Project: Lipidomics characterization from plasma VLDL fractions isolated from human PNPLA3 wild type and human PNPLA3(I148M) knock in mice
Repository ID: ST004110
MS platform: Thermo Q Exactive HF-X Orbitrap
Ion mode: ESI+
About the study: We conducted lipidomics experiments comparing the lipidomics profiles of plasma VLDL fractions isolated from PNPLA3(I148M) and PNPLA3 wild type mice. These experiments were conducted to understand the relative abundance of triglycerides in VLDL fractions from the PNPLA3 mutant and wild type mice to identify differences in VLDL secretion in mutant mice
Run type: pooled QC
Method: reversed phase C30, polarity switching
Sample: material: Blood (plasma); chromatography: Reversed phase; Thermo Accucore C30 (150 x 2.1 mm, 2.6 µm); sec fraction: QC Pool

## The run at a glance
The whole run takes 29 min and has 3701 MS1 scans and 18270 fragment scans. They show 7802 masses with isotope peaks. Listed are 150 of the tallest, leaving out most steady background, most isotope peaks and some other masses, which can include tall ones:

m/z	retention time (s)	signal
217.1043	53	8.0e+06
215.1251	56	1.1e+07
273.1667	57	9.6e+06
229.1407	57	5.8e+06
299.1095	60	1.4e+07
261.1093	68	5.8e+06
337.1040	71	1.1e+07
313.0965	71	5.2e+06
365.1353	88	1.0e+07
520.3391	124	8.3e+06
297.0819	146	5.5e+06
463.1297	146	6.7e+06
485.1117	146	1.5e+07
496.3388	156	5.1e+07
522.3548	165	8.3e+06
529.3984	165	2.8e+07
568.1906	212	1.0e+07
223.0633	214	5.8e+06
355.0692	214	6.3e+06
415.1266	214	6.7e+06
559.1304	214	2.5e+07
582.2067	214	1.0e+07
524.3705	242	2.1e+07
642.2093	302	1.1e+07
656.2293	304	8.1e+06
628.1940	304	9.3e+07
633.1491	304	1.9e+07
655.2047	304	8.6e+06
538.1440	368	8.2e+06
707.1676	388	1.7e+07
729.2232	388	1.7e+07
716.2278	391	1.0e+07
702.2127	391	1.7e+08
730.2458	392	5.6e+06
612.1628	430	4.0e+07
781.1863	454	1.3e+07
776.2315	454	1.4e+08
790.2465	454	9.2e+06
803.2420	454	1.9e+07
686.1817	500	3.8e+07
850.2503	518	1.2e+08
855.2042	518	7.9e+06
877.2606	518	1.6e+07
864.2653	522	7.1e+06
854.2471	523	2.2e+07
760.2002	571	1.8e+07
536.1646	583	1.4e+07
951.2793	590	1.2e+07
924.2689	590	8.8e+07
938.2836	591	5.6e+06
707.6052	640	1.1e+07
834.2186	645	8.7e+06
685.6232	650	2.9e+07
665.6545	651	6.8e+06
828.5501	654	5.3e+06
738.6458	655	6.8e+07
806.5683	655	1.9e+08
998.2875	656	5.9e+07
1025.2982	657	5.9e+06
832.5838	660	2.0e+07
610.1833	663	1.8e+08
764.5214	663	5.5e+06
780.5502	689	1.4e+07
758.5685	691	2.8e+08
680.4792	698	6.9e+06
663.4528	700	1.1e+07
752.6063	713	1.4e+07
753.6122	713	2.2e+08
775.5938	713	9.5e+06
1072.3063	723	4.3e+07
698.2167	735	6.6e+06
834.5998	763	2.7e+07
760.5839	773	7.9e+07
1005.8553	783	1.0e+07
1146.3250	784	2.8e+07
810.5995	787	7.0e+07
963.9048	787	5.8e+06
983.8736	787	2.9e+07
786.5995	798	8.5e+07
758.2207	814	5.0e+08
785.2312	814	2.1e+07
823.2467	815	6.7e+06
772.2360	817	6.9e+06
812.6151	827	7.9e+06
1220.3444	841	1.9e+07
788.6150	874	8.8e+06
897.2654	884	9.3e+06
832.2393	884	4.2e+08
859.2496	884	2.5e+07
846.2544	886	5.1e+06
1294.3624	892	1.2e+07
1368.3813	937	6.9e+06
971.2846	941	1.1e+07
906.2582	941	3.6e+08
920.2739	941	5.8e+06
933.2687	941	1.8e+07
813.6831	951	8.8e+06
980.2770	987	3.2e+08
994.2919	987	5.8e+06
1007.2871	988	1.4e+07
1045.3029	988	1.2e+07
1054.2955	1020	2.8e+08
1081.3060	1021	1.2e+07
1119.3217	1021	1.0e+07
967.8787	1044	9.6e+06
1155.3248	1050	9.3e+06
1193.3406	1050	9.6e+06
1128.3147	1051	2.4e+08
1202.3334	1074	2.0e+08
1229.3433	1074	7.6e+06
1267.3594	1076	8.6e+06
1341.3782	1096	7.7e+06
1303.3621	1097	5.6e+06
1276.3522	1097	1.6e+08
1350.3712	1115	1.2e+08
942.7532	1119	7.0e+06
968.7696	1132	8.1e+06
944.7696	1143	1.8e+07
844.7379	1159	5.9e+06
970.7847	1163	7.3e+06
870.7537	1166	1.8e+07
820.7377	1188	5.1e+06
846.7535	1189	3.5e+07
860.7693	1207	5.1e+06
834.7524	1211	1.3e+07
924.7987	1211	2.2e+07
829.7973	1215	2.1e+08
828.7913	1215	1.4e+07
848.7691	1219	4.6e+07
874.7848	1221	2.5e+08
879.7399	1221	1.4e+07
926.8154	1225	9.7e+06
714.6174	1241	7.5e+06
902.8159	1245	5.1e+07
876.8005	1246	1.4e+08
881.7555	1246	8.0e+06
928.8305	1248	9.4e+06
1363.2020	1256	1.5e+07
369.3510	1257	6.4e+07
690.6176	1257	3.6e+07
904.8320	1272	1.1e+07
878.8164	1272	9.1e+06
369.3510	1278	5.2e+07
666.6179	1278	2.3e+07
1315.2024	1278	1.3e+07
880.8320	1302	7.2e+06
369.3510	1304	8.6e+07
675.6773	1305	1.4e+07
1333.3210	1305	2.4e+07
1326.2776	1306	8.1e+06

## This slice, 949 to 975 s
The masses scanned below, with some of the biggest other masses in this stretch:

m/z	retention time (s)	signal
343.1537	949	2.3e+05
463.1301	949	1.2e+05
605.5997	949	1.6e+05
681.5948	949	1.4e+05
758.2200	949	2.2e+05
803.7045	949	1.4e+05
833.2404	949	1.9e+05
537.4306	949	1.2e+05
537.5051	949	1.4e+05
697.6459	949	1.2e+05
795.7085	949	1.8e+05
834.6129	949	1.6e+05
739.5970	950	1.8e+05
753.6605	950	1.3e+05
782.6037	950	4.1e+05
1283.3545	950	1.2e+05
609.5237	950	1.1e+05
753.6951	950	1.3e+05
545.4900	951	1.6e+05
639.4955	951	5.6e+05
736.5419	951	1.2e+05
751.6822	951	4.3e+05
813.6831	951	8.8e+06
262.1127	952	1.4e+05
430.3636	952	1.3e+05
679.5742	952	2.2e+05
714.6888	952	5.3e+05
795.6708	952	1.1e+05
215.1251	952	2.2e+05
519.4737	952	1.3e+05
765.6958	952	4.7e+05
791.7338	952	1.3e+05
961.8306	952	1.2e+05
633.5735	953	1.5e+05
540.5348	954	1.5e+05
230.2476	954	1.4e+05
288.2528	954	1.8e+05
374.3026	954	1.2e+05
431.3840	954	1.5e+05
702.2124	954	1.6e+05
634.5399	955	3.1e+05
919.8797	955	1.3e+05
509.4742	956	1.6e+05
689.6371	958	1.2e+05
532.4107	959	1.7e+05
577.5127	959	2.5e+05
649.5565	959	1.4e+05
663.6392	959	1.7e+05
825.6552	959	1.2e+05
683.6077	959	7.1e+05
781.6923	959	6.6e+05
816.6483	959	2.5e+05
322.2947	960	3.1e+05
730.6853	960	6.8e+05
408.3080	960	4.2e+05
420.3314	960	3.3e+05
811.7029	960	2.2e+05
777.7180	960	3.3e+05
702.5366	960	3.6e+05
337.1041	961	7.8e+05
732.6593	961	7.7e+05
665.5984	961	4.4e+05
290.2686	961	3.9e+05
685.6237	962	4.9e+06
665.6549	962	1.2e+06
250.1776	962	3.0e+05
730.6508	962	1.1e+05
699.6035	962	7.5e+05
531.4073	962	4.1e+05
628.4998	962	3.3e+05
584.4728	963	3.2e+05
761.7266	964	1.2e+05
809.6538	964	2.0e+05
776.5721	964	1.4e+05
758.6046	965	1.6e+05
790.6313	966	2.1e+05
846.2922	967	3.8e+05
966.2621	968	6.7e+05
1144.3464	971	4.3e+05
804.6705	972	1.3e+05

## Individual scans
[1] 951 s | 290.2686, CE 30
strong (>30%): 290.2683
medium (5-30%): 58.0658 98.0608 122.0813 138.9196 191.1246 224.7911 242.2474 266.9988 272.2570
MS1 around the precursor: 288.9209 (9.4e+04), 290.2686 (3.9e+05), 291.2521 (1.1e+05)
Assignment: Ion formula C16H36NO3+; adduct and structure open.
Possible structures for C16H32O3 [M+NH4]+ (probability): hydroxyhexadecanoate, CCCCCCCCCCCCCCC(O)C(=O)O 0.13; other 0.87
Peak assignments: 58.0658 C3H8N+; 98.0608 C5H8NO+; 122.0813 C4H12NO3+; 242.2474 C15H32NO+ (CH4O2 lost); 290.2683 precursor

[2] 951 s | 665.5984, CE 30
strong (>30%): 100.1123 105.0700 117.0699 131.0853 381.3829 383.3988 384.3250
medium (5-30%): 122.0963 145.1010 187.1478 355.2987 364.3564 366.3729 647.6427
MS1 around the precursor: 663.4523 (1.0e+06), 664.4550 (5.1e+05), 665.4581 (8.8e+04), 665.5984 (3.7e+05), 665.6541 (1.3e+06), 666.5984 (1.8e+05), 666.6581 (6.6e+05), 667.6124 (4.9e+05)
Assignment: By mass alone: 145.1010 C11H13+, 131.0853 C10H11+, 122.0963 C8H12N+, 117.0699 C9H9+, 105.0700 C8H9+, 100.1123 C6H14N+. The spectrum may be mixed.

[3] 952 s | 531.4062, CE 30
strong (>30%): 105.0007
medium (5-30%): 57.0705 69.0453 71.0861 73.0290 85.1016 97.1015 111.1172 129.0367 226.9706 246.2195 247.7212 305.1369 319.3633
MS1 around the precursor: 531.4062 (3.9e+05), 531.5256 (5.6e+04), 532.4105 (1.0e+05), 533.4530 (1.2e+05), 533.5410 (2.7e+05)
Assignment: Best ion formula, uncertain: C30H59O5S+.
Possible structures for C30H58O5S [M+H]+ (probability): Didodecyl 3,3'-sulphinylbispropionate, CCCCCCCCCCCCOC(=O)CC[S+]([O-])CCC(=O)OCCCCCCCCCCCC 0.14; CCCCCCCCCCCCOC(=O)CCSCCC(=O)OCCCCCCCCCCCCO (in silico) 0.03; other 0.83
Peak assignments: 57.0705 C4H9+; 71.0861 C5H11+; 73.0290 C3H5O2+; 85.1016 C6H13+; 97.1015 C7H13+; 105.0007 C3H5O2S+; 111.1172 C8H15+; 129.0367 C6H9OS+

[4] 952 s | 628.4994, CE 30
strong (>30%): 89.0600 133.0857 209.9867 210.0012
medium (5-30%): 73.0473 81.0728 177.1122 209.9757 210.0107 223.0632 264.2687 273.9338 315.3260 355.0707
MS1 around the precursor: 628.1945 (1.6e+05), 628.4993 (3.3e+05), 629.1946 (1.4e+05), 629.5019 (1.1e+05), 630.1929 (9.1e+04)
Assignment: Best ion formula, uncertain: C32H70NO10+.

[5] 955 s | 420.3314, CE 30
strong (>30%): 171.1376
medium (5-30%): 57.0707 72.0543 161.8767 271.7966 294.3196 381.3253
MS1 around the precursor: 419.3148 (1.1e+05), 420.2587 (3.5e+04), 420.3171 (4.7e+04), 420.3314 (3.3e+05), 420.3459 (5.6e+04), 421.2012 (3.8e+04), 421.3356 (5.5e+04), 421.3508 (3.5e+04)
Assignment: [M+NH4]+ of C22H42O6; a weak lead is Triethylene glycol bis(2-ethylhexanoate), CCCCC(CC)C(=O)OCCOCCOCCOC(=O)C(CC)CCCC or something close to it.
Possible structures for C22H42O6 [M+NH4]+ (probability): Triethylene glycol bis(2-ethylhexanoate), CCCCC(CC)C(=O)OCCOCCOCCOC(=O)C(CC)CCCC 0.16; 2-[2-[2-(2-ethylhexanoyloxy)ethoxy]ethoxy]ethyl octanoate, CCCCCCCC(=O)OCCOCCOCCOC(=O)C(CC)CCCC 0.03; other 0.81
Peak assignments: 57.0707 C4H9+; 171.1376 C10H19O2+

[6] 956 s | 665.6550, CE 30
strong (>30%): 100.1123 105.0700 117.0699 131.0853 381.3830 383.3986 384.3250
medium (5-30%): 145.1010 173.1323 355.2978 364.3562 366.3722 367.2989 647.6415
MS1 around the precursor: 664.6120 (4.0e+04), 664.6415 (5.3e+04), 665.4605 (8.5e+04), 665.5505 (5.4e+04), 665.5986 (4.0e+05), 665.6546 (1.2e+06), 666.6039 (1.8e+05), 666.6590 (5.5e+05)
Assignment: Ion C42H85N2O3+, likely [M+H]+ of C42H84N2O3; structure open.

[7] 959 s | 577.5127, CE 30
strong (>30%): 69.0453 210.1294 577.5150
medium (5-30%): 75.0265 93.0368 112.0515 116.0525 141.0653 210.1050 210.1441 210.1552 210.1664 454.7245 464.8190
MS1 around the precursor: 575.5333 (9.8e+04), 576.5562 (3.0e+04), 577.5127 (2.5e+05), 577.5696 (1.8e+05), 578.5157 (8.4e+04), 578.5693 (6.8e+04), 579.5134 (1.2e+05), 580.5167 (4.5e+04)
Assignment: By mass alone: 69.0453 C3H5N2+.

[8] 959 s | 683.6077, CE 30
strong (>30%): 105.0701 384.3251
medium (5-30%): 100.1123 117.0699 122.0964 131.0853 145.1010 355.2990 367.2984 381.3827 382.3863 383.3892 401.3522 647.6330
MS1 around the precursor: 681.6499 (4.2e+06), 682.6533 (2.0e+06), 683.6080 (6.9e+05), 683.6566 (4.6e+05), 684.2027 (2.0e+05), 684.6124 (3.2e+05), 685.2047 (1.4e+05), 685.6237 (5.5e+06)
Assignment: By mass alone: 145.1010 C11H13+, 131.0853 C10H11+, 122.0964 C8H12N+, 117.0699 C9H9+, 105.0701 C8H9+, 100.1123 C6H14N+.

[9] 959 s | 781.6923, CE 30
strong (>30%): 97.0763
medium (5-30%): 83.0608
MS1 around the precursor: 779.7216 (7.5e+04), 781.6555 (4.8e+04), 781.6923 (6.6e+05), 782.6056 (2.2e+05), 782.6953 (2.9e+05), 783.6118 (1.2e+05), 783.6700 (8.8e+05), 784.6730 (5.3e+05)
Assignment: By mass alone: 97.0763 C5H9N2+, 83.0608 C4H7N2+.

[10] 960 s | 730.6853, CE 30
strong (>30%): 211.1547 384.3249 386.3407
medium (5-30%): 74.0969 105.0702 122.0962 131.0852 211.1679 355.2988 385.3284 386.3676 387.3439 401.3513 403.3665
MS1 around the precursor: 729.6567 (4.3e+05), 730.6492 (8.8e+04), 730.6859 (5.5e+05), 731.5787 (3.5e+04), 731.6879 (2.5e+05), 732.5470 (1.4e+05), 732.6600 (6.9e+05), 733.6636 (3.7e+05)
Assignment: By mass alone: 131.0852 C10H11+, 122.0962 C8H12N+, 105.0702 C8H9+, 74.0969 C4H12N+.

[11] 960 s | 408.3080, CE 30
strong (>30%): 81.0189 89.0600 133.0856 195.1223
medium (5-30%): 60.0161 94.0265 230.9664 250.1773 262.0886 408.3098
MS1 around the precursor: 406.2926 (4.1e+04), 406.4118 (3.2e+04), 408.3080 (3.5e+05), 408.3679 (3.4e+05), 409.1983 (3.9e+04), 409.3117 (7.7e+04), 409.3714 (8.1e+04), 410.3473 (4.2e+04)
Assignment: By mass alone: 133.0856 C6H13O3+, 89.0600 C4H9O2+. Commonly read as 133.0856 (polyethylene glycol unit), 89.0600 (polyethylene glycol unit), though other structures fit.

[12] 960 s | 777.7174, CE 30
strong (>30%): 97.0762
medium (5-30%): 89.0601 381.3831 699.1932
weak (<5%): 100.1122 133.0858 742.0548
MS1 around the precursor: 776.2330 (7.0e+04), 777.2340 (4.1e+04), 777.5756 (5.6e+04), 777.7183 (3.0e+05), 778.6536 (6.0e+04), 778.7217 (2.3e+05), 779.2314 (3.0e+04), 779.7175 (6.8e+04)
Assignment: By mass alone: 97.0762 C5H9N2+, 89.0601 C4H9O2+.

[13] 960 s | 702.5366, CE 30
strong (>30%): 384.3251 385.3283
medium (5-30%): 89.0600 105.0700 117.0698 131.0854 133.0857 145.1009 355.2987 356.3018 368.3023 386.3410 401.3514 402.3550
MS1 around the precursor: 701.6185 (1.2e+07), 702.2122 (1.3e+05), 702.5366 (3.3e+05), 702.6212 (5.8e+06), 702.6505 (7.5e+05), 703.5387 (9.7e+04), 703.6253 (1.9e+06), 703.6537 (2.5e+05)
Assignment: By mass alone: 145.1009 C11H13+, 133.0857 C6H13O3+, 131.0854 C10H11+, 117.0698 C9H9+, 105.0700 C8H9+, 89.0600 C4H9O2+. The spectrum may be mixed.

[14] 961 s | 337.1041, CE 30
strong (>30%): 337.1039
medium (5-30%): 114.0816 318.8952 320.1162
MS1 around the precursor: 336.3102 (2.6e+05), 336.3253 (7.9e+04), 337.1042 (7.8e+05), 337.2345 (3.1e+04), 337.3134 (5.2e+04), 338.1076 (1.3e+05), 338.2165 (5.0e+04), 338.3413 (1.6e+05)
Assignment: Best ion formula, uncertain: C18H18NaO5+. Another ion of the same compound would help confirm this.

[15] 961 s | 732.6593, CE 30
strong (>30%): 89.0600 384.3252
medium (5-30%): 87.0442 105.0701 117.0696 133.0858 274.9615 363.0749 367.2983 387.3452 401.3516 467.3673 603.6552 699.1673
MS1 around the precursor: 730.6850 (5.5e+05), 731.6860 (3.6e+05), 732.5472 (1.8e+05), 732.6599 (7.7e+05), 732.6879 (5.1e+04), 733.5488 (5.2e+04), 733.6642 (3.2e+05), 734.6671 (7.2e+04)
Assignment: By mass alone: 133.0858 C6H13O3+, 117.0696 C9H9+, 105.0701 C8H9+, 89.0600 C4H9O2+, 87.0442 C4H7O2+. Commonly read as 133.0858 (polyethylene glycol unit), 89.0600 (polyethylene glycol unit), though other structures fit.

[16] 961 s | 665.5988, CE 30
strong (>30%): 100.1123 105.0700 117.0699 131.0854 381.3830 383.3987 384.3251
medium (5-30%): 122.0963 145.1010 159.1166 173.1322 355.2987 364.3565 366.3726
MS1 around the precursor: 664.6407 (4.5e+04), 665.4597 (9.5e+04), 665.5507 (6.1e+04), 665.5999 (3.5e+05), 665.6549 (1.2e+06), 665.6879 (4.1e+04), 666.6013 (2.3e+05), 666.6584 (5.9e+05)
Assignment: By mass alone: 173.1322 C13H17+, 159.1166 C12H15+, 145.1010 C11H13+, 131.0854 C10H11+, 122.0963 C8H12N+, 117.0699 C9H9+, 105.0700 C8H9+, 100.1123 C6H14N+. The spectrum may be mixed.

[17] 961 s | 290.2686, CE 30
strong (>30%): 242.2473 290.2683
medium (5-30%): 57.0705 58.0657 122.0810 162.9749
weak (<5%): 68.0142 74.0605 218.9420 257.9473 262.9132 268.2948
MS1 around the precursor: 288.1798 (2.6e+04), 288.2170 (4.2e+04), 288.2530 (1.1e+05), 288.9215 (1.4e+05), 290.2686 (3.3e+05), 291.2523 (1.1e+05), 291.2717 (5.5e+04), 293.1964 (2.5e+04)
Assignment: Ion formula C16H36NO3+; adduct and structure open.
Peak assignments: 57.0705 C4H9+; 58.0657 C3H8N+; 74.0605 C3H8NO+; 122.0810 C4H12NO3+; 242.2473 C15H32NO+ (CH4O2 lost); 290.2683 precursor

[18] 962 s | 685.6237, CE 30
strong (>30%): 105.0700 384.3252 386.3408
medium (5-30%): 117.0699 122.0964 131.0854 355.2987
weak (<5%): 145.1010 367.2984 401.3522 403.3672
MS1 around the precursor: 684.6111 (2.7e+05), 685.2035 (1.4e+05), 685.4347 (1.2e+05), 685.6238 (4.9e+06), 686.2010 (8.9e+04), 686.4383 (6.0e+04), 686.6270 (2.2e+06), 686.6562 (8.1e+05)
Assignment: Best ion formula, uncertain: C44H81N2O3+.

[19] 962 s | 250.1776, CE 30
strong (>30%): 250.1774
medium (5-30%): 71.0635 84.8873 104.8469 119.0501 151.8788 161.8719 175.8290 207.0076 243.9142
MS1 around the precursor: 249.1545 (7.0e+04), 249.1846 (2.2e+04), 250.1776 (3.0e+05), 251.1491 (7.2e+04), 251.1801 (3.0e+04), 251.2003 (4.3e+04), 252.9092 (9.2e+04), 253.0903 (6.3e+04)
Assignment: Ion formula C13H25NNaO2+; adduct and structure open. Another ion of the same compound would help confirm this.

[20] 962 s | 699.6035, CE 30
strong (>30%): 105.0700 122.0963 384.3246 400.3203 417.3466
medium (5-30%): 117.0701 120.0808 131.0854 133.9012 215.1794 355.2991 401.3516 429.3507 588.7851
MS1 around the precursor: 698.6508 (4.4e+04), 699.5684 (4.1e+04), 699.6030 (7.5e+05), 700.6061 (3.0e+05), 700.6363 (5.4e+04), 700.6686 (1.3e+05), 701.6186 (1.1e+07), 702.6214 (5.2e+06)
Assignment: Best ion formula, uncertain: C44H79N2O4+.
Possible structures for C44H78N2O4 [M+H]+ (probability): CCCCCCC(O)CC=CCCCCCCCC(=O)NCc1cccc(CNC(=O)CCCCCCCCCCC(O)CCCCCC)c1 (in silico) 0.15; other 0.85
Peak assignments: 105.0700 C8H9+; 117.0701 C9H9+; 120.0808 C8H10N+; 122.0963 C8H12N+; 131.0854 C10H11+; 215.1794 C16H23+; 355.2991 C25H39O+; 400.3203 C26H42NO2+

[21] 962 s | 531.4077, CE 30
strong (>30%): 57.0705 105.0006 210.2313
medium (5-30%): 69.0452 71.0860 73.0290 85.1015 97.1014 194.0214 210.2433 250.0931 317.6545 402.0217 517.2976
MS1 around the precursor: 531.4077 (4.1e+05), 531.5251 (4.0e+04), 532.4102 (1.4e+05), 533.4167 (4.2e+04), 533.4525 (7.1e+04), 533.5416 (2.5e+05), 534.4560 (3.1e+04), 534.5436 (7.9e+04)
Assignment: By mass alone: 97.1014 C7H13+, 85.1015 C6H13+, 73.0290 C3H5O2+, 71.0860 C5H11+, 69.0452 C3H5N2+.

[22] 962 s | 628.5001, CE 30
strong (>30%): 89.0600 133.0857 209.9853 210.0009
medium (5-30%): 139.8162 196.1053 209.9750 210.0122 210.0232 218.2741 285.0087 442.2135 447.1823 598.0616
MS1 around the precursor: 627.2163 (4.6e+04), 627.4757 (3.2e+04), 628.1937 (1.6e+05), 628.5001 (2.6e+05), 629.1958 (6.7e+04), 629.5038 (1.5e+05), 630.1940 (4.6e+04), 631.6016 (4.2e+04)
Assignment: By mass alone: 133.0857 C6H13O3+, 89.0600 C4H9O2+. Commonly read as 133.0857 (polyethylene glycol unit), 89.0600 (polyethylene glycol unit), though other structures fit.

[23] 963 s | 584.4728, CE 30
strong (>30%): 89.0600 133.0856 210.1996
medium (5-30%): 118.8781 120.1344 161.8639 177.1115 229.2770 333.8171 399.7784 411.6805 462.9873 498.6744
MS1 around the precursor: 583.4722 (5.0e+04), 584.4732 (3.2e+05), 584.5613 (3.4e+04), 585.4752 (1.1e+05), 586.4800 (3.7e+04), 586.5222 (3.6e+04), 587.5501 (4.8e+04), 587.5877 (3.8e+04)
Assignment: Ion C30H66NO9+, likely [M+NH4]+ of C30H62O9; structure open.
Possible structures for C30H62O9 [M+NH4]+ (probability): CCCCCCCCCCCCCCOCCOCCOCCOCCOCCOCCOCCOCCO 0.42; CCCCCCCCOCCOCCOCCOCCOCCOCCOCCOCCOCCCCCC 0.06; CCCCCCCOCCOCCOCCOCCOCCOCCOCCOCCOCCCCCCC 0.04; other 0.48
Peak assignments: 89.0600 C4H9O2+; 133.0856 C6H13O3+; 177.1115 C8H17O4+

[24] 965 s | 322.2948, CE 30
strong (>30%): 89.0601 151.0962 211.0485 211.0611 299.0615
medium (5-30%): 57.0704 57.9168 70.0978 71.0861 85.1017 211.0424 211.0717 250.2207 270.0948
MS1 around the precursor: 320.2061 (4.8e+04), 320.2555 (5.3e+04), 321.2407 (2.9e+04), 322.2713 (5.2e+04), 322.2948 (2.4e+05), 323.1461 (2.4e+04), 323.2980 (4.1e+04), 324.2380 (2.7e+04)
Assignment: Ion C17H40NO4+, likely [M+NH4]+ of C17H36O4; structure open. Some main peaks are unassigned, so the spectrum may be mixed.

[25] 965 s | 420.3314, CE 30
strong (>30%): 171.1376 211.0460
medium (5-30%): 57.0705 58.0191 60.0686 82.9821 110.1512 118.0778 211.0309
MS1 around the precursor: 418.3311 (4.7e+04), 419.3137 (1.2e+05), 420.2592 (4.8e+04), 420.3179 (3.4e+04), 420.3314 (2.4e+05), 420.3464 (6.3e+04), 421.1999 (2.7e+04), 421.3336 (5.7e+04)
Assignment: Likely Triethylene glycol bis(2-ethylhexanoate), CCCCC(CC)C(=O)OCCOCCOCCOC(=O)C(CC)CCCC or a close isomer (C22H42O6, [M+NH4]+).
Possible structures for C22H42O6 [M+NH4]+ (probability): Triethylene glycol bis(2-ethylhexanoate), CCCCC(CC)C(=O)OCCOCCOCCOC(=O)C(CC)CCCC 0.25; 2-[2-(2-octanoyloxyethoxy)ethoxy]ethyl octanoate, CCCCCCCC(=O)OCCOCCOCCOC(=O)CCCCCCC 0.03; CCCC(CCC)C(=O)OCCOCCOCCOC(=O)C(CCC)CCC (in silico) 0.03; other 0.69
Peak assignments: 57.0705 C4H9+; 171.1376 C10H19O2+

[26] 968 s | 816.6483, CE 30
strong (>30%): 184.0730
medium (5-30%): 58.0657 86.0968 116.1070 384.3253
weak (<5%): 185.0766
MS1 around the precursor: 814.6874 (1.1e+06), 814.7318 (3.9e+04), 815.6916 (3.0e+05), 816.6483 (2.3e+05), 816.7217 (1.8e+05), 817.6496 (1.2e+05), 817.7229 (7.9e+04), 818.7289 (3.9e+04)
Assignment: Level 3: PC 38:1 | C46H90NO8P | [M+H]+. Sum composition; the individual chains are not resolved.
Peak assignments: 58.0657 C3H8N+; 86.0968 C5H12N+; 116.1070 C6H14NO+; 184.0730 C5H15NO4P+; 384.3253 C26H42NO+

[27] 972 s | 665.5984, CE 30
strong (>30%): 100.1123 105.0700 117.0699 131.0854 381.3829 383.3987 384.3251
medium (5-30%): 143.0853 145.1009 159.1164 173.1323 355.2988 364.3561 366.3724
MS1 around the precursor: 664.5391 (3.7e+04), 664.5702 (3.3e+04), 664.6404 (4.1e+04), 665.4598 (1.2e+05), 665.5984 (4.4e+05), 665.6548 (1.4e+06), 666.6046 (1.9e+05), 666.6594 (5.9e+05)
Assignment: By mass alone: 173.1323 C13H17+, 145.1009 C11H13+, 143.0853 C11H11+, 131.0854 C10H11+, 117.0699 C9H9+, 105.0700 C8H9+, 100.1123 C6H14N+. The spectrum may be mixed.

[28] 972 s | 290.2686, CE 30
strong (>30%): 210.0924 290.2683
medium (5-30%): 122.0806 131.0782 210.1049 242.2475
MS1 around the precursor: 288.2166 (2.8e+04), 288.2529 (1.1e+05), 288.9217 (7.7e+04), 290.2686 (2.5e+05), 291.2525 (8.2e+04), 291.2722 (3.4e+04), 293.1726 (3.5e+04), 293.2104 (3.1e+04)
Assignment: Ion formula C16H36NO3+; adduct and structure open. A better scan would help confirm this.

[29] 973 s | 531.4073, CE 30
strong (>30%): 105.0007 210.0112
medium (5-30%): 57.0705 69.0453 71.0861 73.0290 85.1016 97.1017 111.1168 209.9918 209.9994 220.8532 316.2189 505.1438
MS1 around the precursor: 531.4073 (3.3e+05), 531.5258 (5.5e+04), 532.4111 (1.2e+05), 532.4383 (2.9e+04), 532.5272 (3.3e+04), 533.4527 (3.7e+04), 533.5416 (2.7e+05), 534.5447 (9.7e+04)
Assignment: Best ion formula, uncertain: C30H59O5S+.
Peak assignments: 57.0705 C4H9+; 71.0861 C5H11+; 73.0290 C3H5O2+; 85.1016 C6H13+; 97.1017 C7H13+; 105.0007 C3H5O2S+; 111.1168 C8H15+

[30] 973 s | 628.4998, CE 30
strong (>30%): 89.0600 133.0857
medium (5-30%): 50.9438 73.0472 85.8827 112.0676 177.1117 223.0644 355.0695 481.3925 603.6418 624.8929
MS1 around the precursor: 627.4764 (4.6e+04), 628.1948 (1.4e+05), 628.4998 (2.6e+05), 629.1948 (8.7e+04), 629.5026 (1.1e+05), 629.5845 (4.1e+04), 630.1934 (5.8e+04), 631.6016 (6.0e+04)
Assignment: By mass alone: 133.0857 C6H13O3+, 89.0600 C4H9O2+. Commonly read as 133.0857 (polyethylene glycol unit), 89.0600 (polyethylene glycol unit), though other structures fit.

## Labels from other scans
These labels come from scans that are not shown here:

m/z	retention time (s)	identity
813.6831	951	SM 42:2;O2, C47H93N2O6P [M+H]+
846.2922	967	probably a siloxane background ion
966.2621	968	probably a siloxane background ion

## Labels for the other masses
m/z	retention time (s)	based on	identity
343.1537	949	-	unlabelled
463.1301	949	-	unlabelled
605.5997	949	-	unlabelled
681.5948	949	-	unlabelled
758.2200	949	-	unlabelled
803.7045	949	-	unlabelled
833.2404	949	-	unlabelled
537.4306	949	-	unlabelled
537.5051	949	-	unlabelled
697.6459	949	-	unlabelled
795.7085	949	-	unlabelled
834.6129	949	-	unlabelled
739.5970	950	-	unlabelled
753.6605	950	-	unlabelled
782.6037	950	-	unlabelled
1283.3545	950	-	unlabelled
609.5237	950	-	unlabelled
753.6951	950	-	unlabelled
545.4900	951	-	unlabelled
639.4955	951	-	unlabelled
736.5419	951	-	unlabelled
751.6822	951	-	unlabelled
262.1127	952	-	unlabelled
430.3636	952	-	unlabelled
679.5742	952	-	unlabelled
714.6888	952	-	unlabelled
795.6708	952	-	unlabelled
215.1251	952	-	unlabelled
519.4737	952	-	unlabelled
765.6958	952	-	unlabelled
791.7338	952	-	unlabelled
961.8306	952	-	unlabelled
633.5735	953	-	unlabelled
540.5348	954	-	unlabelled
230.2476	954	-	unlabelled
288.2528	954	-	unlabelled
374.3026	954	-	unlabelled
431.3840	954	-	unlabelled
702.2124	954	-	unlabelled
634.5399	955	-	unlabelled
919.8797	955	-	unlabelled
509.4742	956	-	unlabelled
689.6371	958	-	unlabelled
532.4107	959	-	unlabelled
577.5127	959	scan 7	unlabelled
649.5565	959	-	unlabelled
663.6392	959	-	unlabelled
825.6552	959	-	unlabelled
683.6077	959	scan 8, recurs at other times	unlabelled (perhaps background, or a peak's tail)
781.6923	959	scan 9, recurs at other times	unlabelled (perhaps background, or a peak's tail)
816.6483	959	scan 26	PC 38:1, C46H90NO8P [M+H]+
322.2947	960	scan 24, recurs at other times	probably C17H36O4 [M+NH4]+ (the spectrum may be mixed) (perhaps background, or a peak's tail)
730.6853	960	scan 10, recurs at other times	unlabelled (perhaps background, or a peak's tail)
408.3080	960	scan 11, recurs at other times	unlabelled (perhaps background, or a peak's tail)
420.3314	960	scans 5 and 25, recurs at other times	likely Triethylene glycol bis(2-ethylhexanoate) or an isomer, C22H42O6 [M+NH4]+, usually a lab contaminant (perhaps background, or a peak's tail)
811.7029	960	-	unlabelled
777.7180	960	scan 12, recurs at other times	unlabelled (perhaps background, or a peak's tail)
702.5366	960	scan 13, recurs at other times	unlabelled (perhaps background, or a peak's tail)
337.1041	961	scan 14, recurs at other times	tentatively C18H18NaO5+ (perhaps background, or a peak's tail)
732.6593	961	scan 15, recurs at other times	unlabelled (perhaps background, or a peak's tail)
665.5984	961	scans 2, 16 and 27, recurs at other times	unlabelled (perhaps background, or a peak's tail)
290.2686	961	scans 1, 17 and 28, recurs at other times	C16H36NO3+ (perhaps background, or a peak's tail)
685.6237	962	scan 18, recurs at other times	tentatively C44H81N2O3+ (perhaps background, or a peak's tail)
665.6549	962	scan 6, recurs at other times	probably C42H84N2O3 [M+H]+ (perhaps background, or a peak's tail)
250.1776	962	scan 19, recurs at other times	probably C13H25NNaO2+ (perhaps background, or a peak's tail)
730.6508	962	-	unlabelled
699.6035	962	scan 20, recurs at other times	tentatively C44H79N2O4+ (perhaps background, or a peak's tail)
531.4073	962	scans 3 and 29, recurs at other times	tentatively C30H59O5S+ (perhaps background, or a peak's tail)
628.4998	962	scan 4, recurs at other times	tentatively C32H70NO10+ (perhaps background, or a peak's tail)
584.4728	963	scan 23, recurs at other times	probably C30H62O9 [M+NH4]+ (perhaps background, or a peak's tail)
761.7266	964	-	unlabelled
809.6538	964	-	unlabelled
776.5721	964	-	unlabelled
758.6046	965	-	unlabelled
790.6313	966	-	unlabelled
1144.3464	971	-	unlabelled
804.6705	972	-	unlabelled